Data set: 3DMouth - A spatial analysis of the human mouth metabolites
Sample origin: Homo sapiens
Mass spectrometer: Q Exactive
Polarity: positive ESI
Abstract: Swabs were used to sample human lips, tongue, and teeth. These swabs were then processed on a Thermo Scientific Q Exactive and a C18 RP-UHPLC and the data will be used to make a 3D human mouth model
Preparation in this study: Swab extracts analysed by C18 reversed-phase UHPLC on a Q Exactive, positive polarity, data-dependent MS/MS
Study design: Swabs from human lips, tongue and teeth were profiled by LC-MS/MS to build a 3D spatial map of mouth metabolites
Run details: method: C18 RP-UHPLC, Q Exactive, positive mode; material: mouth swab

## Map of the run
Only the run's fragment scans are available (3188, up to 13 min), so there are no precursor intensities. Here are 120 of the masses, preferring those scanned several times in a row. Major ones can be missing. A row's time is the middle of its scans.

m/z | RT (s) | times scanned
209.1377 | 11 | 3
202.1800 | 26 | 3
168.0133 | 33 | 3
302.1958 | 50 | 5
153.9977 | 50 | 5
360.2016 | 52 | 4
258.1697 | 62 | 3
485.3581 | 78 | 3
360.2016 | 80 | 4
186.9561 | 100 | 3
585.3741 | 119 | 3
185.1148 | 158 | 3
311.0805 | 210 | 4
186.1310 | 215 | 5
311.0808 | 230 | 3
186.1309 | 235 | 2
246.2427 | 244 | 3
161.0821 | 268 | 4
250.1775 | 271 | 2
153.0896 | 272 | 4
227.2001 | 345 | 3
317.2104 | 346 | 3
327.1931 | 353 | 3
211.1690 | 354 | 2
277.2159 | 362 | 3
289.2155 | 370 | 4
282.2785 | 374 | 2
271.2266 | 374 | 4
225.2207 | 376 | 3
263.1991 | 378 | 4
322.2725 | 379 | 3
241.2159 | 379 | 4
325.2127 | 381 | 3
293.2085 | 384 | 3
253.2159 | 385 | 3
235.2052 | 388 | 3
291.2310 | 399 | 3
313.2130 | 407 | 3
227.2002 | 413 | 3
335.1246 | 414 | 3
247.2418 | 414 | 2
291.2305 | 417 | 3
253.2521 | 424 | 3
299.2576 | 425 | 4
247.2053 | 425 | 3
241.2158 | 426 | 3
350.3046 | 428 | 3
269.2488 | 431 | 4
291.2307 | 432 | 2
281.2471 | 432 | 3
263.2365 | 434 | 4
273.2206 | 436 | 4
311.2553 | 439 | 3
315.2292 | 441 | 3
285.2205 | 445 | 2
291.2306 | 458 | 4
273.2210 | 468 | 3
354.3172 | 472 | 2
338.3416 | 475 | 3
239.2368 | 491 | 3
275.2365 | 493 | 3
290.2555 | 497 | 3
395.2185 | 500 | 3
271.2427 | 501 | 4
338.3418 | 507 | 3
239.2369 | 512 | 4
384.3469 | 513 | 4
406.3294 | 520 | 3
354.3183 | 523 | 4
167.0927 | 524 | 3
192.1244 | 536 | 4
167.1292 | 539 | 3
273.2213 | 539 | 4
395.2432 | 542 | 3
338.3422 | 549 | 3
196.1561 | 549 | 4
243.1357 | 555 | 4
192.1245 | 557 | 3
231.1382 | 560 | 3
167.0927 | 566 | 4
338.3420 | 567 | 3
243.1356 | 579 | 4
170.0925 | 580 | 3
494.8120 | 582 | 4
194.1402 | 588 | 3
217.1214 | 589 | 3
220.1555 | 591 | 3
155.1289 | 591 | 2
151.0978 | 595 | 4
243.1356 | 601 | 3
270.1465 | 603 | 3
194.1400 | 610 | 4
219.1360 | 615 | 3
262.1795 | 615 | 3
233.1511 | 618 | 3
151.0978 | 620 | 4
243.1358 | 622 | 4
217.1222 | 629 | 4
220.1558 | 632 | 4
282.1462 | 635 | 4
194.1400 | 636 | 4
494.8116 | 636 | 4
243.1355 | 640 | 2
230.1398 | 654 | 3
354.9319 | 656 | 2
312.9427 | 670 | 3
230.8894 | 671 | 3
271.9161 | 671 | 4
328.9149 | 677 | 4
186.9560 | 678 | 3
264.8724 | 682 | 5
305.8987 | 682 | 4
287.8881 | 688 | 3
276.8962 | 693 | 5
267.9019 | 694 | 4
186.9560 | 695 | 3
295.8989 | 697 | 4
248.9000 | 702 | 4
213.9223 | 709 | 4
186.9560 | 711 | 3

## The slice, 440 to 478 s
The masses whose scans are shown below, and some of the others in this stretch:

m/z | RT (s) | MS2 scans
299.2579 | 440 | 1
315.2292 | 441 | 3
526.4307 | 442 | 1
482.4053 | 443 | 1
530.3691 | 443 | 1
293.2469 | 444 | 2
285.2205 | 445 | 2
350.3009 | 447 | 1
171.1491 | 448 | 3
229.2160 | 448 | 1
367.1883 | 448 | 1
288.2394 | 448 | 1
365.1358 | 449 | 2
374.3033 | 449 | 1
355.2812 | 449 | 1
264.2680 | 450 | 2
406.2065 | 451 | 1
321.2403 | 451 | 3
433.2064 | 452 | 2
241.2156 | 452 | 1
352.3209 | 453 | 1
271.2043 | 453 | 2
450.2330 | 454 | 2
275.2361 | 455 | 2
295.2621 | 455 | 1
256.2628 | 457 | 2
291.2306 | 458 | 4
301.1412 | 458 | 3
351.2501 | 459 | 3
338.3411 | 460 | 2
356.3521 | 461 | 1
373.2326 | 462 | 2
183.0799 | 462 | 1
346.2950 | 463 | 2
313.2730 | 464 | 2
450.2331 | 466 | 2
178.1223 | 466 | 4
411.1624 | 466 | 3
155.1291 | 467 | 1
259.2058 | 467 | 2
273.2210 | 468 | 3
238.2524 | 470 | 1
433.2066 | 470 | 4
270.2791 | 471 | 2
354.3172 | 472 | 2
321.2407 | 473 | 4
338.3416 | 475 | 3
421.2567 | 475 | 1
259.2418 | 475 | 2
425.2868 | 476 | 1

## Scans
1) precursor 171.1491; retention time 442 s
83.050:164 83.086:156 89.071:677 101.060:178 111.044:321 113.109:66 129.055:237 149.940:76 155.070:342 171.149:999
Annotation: Ion C9H19N2O+, likely [M+H]+ of C9H18N2O; structure open.

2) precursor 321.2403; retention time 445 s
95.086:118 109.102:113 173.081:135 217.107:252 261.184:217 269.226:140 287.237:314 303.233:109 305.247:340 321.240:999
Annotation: Tentative composition C18H34NaO3+. A better scan would help confirm this.

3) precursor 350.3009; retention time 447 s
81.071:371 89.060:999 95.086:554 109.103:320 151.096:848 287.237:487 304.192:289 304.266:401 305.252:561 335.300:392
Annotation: Low-mass fragments fit 109.103 C8H13+, 95.086 C7H11+, 89.060 C4H9O2+. Often a marker: 89.060 (polyethylene glycol unit); isomers are possible.

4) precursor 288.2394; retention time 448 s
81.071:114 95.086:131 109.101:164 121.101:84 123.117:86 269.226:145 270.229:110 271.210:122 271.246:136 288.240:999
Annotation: Tentative composition C20H31O+. The selected precursor is its M+1 isotope peak.

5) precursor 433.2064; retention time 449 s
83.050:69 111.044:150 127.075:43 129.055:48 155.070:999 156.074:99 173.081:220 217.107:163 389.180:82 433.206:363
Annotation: Tentatively 1,4,7,14,17,20-hexaoxacyclohexacosane-8,13,21,26-tetrone, O=C1CCCCC(=O)OCCOCCOC(=O)CCCCC(=O)OCCOCCO1 (C20H32O10, [M+H]+). Estimated probability 0.67. Class: Carboxylic acids and derivatives.
Assigned peaks: 83.050 C5H7O+; 111.044 C6H7O2+; 127.075 C7H11O2+; 129.055 C6H9O3+; 155.070 C8H11O3+; 173.081 C8H13O4+; 217.107 C10H17O5+; 389.180 C18H29O9+ (loss of C2H4O); 433.206 C20H33O10+ (precursor)
Candidates for C20H32O10 [M+H]+, with the chance of each: 1,4,7,14,17,20-hexaoxacyclohexacosane-8,13,21,26-tetrone, O=C1CCCCC(=O)OCCOCCOC(=O)CCCCC(=O)OCCOCCO1 67%; other 33%

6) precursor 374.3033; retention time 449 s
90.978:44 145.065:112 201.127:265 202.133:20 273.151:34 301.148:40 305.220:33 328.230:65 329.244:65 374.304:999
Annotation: Composition C22H41NNaO2+; not identified further. This ion alone may not settle the call.

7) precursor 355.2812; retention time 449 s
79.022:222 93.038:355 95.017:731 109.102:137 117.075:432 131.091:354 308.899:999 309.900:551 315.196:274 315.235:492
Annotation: Tentative composition C21H39O4+. A better scan would help confirm this.

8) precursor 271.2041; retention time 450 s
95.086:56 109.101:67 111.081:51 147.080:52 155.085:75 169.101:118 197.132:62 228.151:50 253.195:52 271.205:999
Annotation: Neutral losses: H2O to 253.195. Candidate ion formulas, none certain: C19H27O+, score 0.81. Assuming C19H27O+: fragment formulas: 253.195 C19H25+, 197.132 C15H17+, 169.101 C13H13+, 155.085 C12H11+, 147.080 C10H11O+, 111.081 C7H11O+, 109.101 C8H13+, 95.086 C7H11+.

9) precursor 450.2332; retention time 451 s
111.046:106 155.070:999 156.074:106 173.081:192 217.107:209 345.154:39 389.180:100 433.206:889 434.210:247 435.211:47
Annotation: Likely 1,4,7,14,17,20-hexaoxacyclohexacosane-8,13,21,26-tetrone, O=C1CCCCC(=O)OCCOCCOC(=O)CCCCC(=O)OCCOCCO1 (C20H32O10, [M+NH4]+). Estimated probability 0.74. Class: Carboxylic acids and derivatives.
Assigned peaks: 155.070 C8H11O3+; 173.081 C8H13O4+; 217.107 C10H17O5+; 389.180 C18H29O9+ (loss of C2H7NO); 433.206 C20H33O10+ (loss of NH3)
Candidates for C20H32O10 [M+NH4]+, with the chance of each: 1,4,7,14,17,20-hexaoxacyclohexacosane-8,13,21,26-tetrone, O=C1CCCCC(=O)OCCOCCOC(=O)CCCCC(=O)OCCOCCO1 74%; other 26%

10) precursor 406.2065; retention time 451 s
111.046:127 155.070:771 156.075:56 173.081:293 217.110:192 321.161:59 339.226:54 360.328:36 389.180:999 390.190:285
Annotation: Tentatively 1,4,7,14,17-pentaoxacyclotricosane-8,13,18,23-tetrone, O=C1CCCCC(=O)OCCOC(=O)CCCCC(=O)OCCOCCO1 or a related isomer (C18H28O9, [M+NH4]+). Estimated probability 0.53. Class: Carboxylic acids and derivatives.
Assigned peaks: 155.070 C8H11O3+; 173.081 C8H13O4+; 217.110 C13H15NO2+•; 389.180 C18H29O9+ (loss of NH3); 390.190 C18H30O9+•
Candidates for C18H28O9 [M+NH4]+, with the chance of each: 1,4,7,14,17-pentaoxacyclotricosane-8,13,18,23-tetrone, O=C1CCCCC(=O)OCCOC(=O)CCCCC(=O)OCCOCCO1 38%; other 62%

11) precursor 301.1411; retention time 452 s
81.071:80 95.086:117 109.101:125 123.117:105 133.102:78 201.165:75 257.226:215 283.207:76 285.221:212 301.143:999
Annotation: Ion C16H22NaO4+, likely [M+Na]+ of C16H22O4; structure open. Estimated probability 0.77.
Assigned peaks: 81.071 C6H9+; 95.086 C7H11+; 109.101 C8H13+; 123.117 C9H15+; 133.102 C10H13+; 301.143 C16H22NaO4+ (precursor)

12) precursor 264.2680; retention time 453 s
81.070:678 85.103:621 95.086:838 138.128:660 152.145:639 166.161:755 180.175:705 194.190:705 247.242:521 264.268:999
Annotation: Composition C18H34N+; not identified further. Estimated probability 1.00. Class: Organonitrogen compounds.
Assigned peaks: 81.070 C6H9+; 85.103 C6H13+; 95.086 C7H11+; 138.128 C9H16N+; 180.175 C12H22N+ (loss of C6H12); 194.190 C13H24N+ (loss of C5H10); 247.242 C18H31+ (loss of NH3); 264.268 C18H34N+ (precursor)

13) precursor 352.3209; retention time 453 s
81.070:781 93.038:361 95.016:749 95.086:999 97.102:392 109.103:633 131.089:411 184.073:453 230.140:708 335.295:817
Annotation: Neutral losses: NH3 to 335.295. Candidate ion formulas, none certain: C22H42NO2+, score 0.67. If right, neutral C22H41NO2, [M+H]+. Assuming C22H42NO2+: fragment formulas: 335.295 C22H39O2+, 109.103 C8H13+, 97.102 C7H13+, 95.086 C7H11+, 81.070 C6H9+.

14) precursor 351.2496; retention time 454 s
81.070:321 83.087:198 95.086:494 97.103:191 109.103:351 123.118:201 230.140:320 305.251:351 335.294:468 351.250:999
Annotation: Ion C19H36NaO4+, likely [M+Na]+ of C19H36O4; structure open. Estimated probability 0.81.
Assigned peaks: 81.070 C6H9+; 83.087 C6H11+; 95.086 C7H11+; 97.103 C7H13+; 109.103 C8H13+; 123.118 C9H15+; 351.250 C19H36NaO4+ (precursor)

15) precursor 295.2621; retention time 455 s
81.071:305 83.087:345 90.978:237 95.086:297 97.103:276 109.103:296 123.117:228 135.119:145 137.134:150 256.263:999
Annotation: Tentative composition C19H35O2+. This ion alone may not settle the call. Some main peaks are unassigned, so the spectrum may be mixed.

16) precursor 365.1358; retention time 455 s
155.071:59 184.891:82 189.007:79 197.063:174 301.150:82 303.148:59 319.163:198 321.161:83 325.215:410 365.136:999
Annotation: Unassigned.

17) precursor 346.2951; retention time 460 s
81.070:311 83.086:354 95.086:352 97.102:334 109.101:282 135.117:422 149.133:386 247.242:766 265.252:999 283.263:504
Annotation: Ion C19H40NO4+, likely [M+NH4]+ of C19H36O4; structure open. Estimated probability 0.97. Class: Fatty Acyls.
Assigned peaks: 81.070 C6H9+; 83.086 C6H11+; 95.086 C7H11+; 97.102 C7H13+; 109.101 C8H13+; 135.117 C10H15+; 149.133 C11H17+; 247.242 C18H31+; 265.252 C18H33O+; 283.263 C18H35O2+ (loss of CH5NO2)

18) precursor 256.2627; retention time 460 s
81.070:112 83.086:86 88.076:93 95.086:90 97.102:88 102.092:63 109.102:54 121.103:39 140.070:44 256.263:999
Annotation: Likely Palmitamide, CCCCCCCCCCCCCCCC(N)=O or a close isomer (C16H33NO, [M+H]+). Estimated probability 0.81.
Assigned peaks: 81.070 C6H9+; 83.086 C6H11+; 88.076 C4H10NO+; 95.086 C7H11+; 97.102 C7H13+; 102.092 C5H12NO+; 109.102 C8H13+; 121.103 C9H13+; 256.263 C16H34NO+ (precursor)
Candidates for C16H33NO [M+H]+, with the chance of each: Palmitamide, CCCCCCCCCCCCCCCC(N)=O 46%; other 54%

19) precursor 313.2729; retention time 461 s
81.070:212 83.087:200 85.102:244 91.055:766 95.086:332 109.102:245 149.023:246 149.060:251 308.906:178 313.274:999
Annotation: Likely the lipid MG 16:0 (C19H38O4, [M+H-H2O]+). Estimated probability 0.73.
Assigned peaks: 81.070 C6H9+; 83.087 C6H11+; 85.102 C6H13+; 91.055 C7H7+; 95.086 C7H11+; 109.102 C8H13+; 313.274 C19H37O3+ (precursor)

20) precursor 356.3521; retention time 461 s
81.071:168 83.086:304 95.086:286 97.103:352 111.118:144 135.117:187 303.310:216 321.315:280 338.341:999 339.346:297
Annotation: Composition C22H46NO2+; not identified further. Estimated probability 1.00. Class: Fatty Acyls.
Assigned peaks: 81.071 C6H9+; 83.086 C6H11+; 95.086 C7H11+; 97.103 C7H13+; 135.117 C10H15+; 321.315 C22H41O+ (loss of H2O + NH3); 338.341 C22H44NO+ (loss of H2O)

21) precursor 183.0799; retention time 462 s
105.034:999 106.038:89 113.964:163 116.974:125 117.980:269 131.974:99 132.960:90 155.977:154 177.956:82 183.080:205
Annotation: Likely Benzophenone, O=C(c1ccccc1)c1ccccc1 (C13H10O, [M+H]+). Estimated probability 0.77. Class: Benzene and substituted derivatives.
Assigned peaks: 105.034 C7H5O+ benzoyl; 183.080 C13H11O+ (precursor)
Candidates for C13H10O [M+H]+, with the chance of each: Benzophenone, O=C(c1ccccc1)c1ccccc1 77%; other 23%

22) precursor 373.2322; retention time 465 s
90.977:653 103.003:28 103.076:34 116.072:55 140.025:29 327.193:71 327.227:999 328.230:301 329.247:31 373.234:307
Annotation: Comes out with scan 17, and the two masses fit one molecule, C19H36O4, as [M+NH4]+ there and [M+2Na-H]+ here. Without that clue: Neutral losses: CH2O2 to 327.227. Low-mass fragments fit 116.072 C5H10NO2+.

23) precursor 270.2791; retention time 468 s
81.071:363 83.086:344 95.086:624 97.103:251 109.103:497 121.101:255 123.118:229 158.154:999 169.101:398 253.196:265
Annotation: Low-mass fragments fit 97.103 C7H13+, 83.086 C6H11+.

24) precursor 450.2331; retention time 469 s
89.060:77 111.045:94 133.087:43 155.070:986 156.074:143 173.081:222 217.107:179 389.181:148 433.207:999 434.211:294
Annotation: Likely 1,4,7,14,17,20-hexaoxacyclohexacosane-8,13,21,26-tetrone, O=C1CCCCC(=O)OCCOCCOC(=O)CCCCC(=O)OCCOCCO1 (C20H32O10, [M+NH4]+). Estimated probability 0.74. Class: Carboxylic acids and derivatives.
Assigned peaks: 89.060 C4H9O2+; 111.045 C6H7O2+; 133.087 C6H13O3+; 155.070 C8H11O3+; 173.081 C8H13O4+; 217.107 C10H17O5+; 389.181 C18H29O9+ (loss of C2H7NO); 433.207 C20H33O10+ (loss of NH3)
Candidates for C20H32O10 [M+NH4]+, with the chance of each: 1,4,7,14,17,20-hexaoxacyclohexacosane-8,13,21,26-tetrone, O=C1CCCCC(=O)OCCOCCOC(=O)CCCCC(=O)OCCOCCO1 74%; other 26%

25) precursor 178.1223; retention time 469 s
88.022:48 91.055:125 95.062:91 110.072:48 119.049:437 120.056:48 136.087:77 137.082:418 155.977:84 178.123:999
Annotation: Tentative composition C11H16NO+. This spectrum alone may not be enough to confirm it.

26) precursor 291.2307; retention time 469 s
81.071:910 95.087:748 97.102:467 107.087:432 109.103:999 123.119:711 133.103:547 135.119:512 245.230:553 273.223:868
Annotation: Neutral losses: H2O to 273.223. Candidate ion formulas, none certain: C19H31O2+, score 0.91. Assuming C19H31O2+: fragment formulas: 273.223 C19H29O+, 109.103 C8H13+, 107.087 C8H11+, 97.102 C7H13+, 81.071 C6H9+.

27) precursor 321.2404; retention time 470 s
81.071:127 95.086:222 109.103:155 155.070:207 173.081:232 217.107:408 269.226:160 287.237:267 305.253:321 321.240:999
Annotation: Tentative composition C18H34NaO3+. A better scan would help confirm this.

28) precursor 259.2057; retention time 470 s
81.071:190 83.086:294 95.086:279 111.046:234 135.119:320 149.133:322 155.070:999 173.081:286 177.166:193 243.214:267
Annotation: Low-mass fragments fit 149.133 C11H17+, 95.086 C7H11+, 83.086 C6H11+.

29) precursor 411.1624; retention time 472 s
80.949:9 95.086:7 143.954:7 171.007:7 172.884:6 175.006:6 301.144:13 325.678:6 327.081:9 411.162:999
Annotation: Tentative composition C18H28NaO9+. This ion alone may not settle the call.

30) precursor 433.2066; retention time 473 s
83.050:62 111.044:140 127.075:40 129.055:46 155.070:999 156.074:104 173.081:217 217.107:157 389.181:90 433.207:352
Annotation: Tentatively 1,4,7,14,17,20-hexaoxacyclohexacosane-8,13,21,26-tetrone, O=C1CCCCC(=O)OCCOCCOC(=O)CCCCC(=O)OCCOCCO1 (C20H32O10, [M+H]+). Estimated probability 0.67. Class: Carboxylic acids and derivatives.
Assigned peaks: 83.050 C5H7O+; 111.044 C6H7O2+; 129.055 C6H9O3+; 155.070 C8H11O3+; 173.081 C8H13O4+; 217.107 C10H17O5+; 389.181 C18H29O9+ (loss of C2H4O); 433.207 C20H33O10+ (precursor)
Candidates for C20H32O10 [M+H]+, with the chance of each: 1,4,7,14,17,20-hexaoxacyclohexacosane-8,13,21,26-tetrone, O=C1CCCCC(=O)OCCOCCOC(=O)CCCCC(=O)OCCOCCO1 67%; other 33%

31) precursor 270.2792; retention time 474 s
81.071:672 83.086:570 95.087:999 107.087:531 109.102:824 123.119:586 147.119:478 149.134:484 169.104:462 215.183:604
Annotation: Low-mass fragments fit 83.086 C6H11+. Candidate ion formulas, none certain: C17H36NO+, score 0.39.

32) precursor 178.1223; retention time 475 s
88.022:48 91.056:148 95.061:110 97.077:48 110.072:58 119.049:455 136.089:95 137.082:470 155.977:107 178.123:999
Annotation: Composition C11H16NO+; not identified further.

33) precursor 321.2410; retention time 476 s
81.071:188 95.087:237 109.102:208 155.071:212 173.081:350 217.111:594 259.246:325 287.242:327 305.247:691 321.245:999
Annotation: Low-mass fragments fit 109.102 C8H13+, 95.087 C7H11+, 81.071 C6H9+.

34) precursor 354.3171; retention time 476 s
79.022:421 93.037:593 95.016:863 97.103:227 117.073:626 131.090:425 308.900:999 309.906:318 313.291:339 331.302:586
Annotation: Low-mass fragments fit 97.103 C7H13+.

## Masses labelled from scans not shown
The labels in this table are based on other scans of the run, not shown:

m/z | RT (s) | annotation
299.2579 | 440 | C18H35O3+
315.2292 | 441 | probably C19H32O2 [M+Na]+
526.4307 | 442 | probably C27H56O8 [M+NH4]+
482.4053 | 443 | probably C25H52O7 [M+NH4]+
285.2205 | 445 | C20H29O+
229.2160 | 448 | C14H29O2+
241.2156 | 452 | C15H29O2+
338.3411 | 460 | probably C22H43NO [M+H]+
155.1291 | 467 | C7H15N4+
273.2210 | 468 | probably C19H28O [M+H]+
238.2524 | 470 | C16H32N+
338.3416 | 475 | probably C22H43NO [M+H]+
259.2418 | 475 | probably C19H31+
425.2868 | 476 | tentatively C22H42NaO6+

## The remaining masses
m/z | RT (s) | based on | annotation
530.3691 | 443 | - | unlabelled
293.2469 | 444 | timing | probably [M+H]+ of the molecule that gives 315.2292 (C19H32O2)
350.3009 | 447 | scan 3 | unlabelled
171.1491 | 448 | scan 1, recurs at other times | probably C9H18N2O [M+H]+ (perhaps background, or a peak's tail)
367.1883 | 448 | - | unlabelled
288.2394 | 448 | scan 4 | perhaps an isotope peak of C20H31O+
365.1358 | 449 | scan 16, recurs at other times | unlabelled (perhaps background, or a peak's tail)
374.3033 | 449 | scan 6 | probably C22H41NNaO2+
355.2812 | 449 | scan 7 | tentatively C21H39O4+
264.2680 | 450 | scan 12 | C18H34N+
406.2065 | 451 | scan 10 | tentatively 1,4,7,14,17-pentaoxacyclotricosane-8,13,18,23-tetrone or an isomer, C18H28O9 [M+NH4]+, usually a lab contaminant
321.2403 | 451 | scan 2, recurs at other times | tentatively C18H34NaO3+ (perhaps background, or a peak's tail)
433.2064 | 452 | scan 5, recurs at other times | tentatively 1,4,7,14,17,20-hexaoxacyclohexacosane-8,13,21,26-tetrone, C20H32O10 [M+H]+, usually a lab contaminant (perhaps background, or a peak's tail)
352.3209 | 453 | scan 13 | unlabelled
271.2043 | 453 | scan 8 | unlabelled
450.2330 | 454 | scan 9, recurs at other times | likely 1,4,7,14,17,20-hexaoxacyclohexacosane-8,13,21,26-tetrone, C20H32O10 [M+NH4]+, usually a lab contaminant (perhaps background, or a peak's tail)
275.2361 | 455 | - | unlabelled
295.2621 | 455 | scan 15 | tentatively C19H35O2+ (the spectrum may be mixed)
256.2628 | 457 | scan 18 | likely Palmitamide or an isomer, C16H33NO [M+H]+, usually a lab contaminant
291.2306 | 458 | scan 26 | unlabelled
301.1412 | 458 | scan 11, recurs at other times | probably C16H22O4 [M+Na]+ (perhaps background, or a peak's tail)
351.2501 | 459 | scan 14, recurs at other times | probably C19H36O4 [M+Na]+ (perhaps background, or a peak's tail)
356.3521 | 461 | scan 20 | C22H46NO2+
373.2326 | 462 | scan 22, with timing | probably [M+2Na-H]+ of the molecule that gives 346.2950 (C19H36O4)
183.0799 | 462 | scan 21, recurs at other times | likely Benzophenone, C13H10O [M+H]+, usually a lab contaminant (perhaps background, or a peak's tail)
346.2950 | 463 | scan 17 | probably C19H36O4 [M+NH4]+
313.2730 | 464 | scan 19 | likely MG 16:0, C19H38O4 [M+H-H2O]+
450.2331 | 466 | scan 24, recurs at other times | likely 1,4,7,14,17,20-hexaoxacyclohexacosane-8,13,21,26-tetrone, C20H32O10 [M+NH4]+, usually a lab contaminant (perhaps background, or a peak's tail)
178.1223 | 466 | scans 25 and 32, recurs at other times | tentatively C11H16NO+ (perhaps background, or a peak's tail)
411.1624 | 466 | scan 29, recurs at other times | tentatively C18H28NaO9+ (perhaps background, or a peak's tail)
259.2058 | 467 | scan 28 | unlabelled
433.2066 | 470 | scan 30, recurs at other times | tentatively 1,4,7,14,17,20-hexaoxacyclohexacosane-8,13,21,26-tetrone, C20H32O10 [M+H]+, usually a lab contaminant (perhaps background, or a peak's tail)
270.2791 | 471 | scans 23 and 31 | unlabelled
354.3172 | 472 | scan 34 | unlabelled
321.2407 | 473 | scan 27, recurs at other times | tentatively C18H34NaO3+ (perhaps background, or a peak's tail)
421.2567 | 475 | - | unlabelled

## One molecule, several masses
- At 441 s, 2 masses probably come from one molecule, C19H32O2: 315.2292 [M+Na]+ and 293.2469 [M+H]+.
- At 463 s, 2 masses probably come from one molecule, C19H36O4: 346.2950 [M+NH4]+ and 373.2326 [M+2Na-H]+.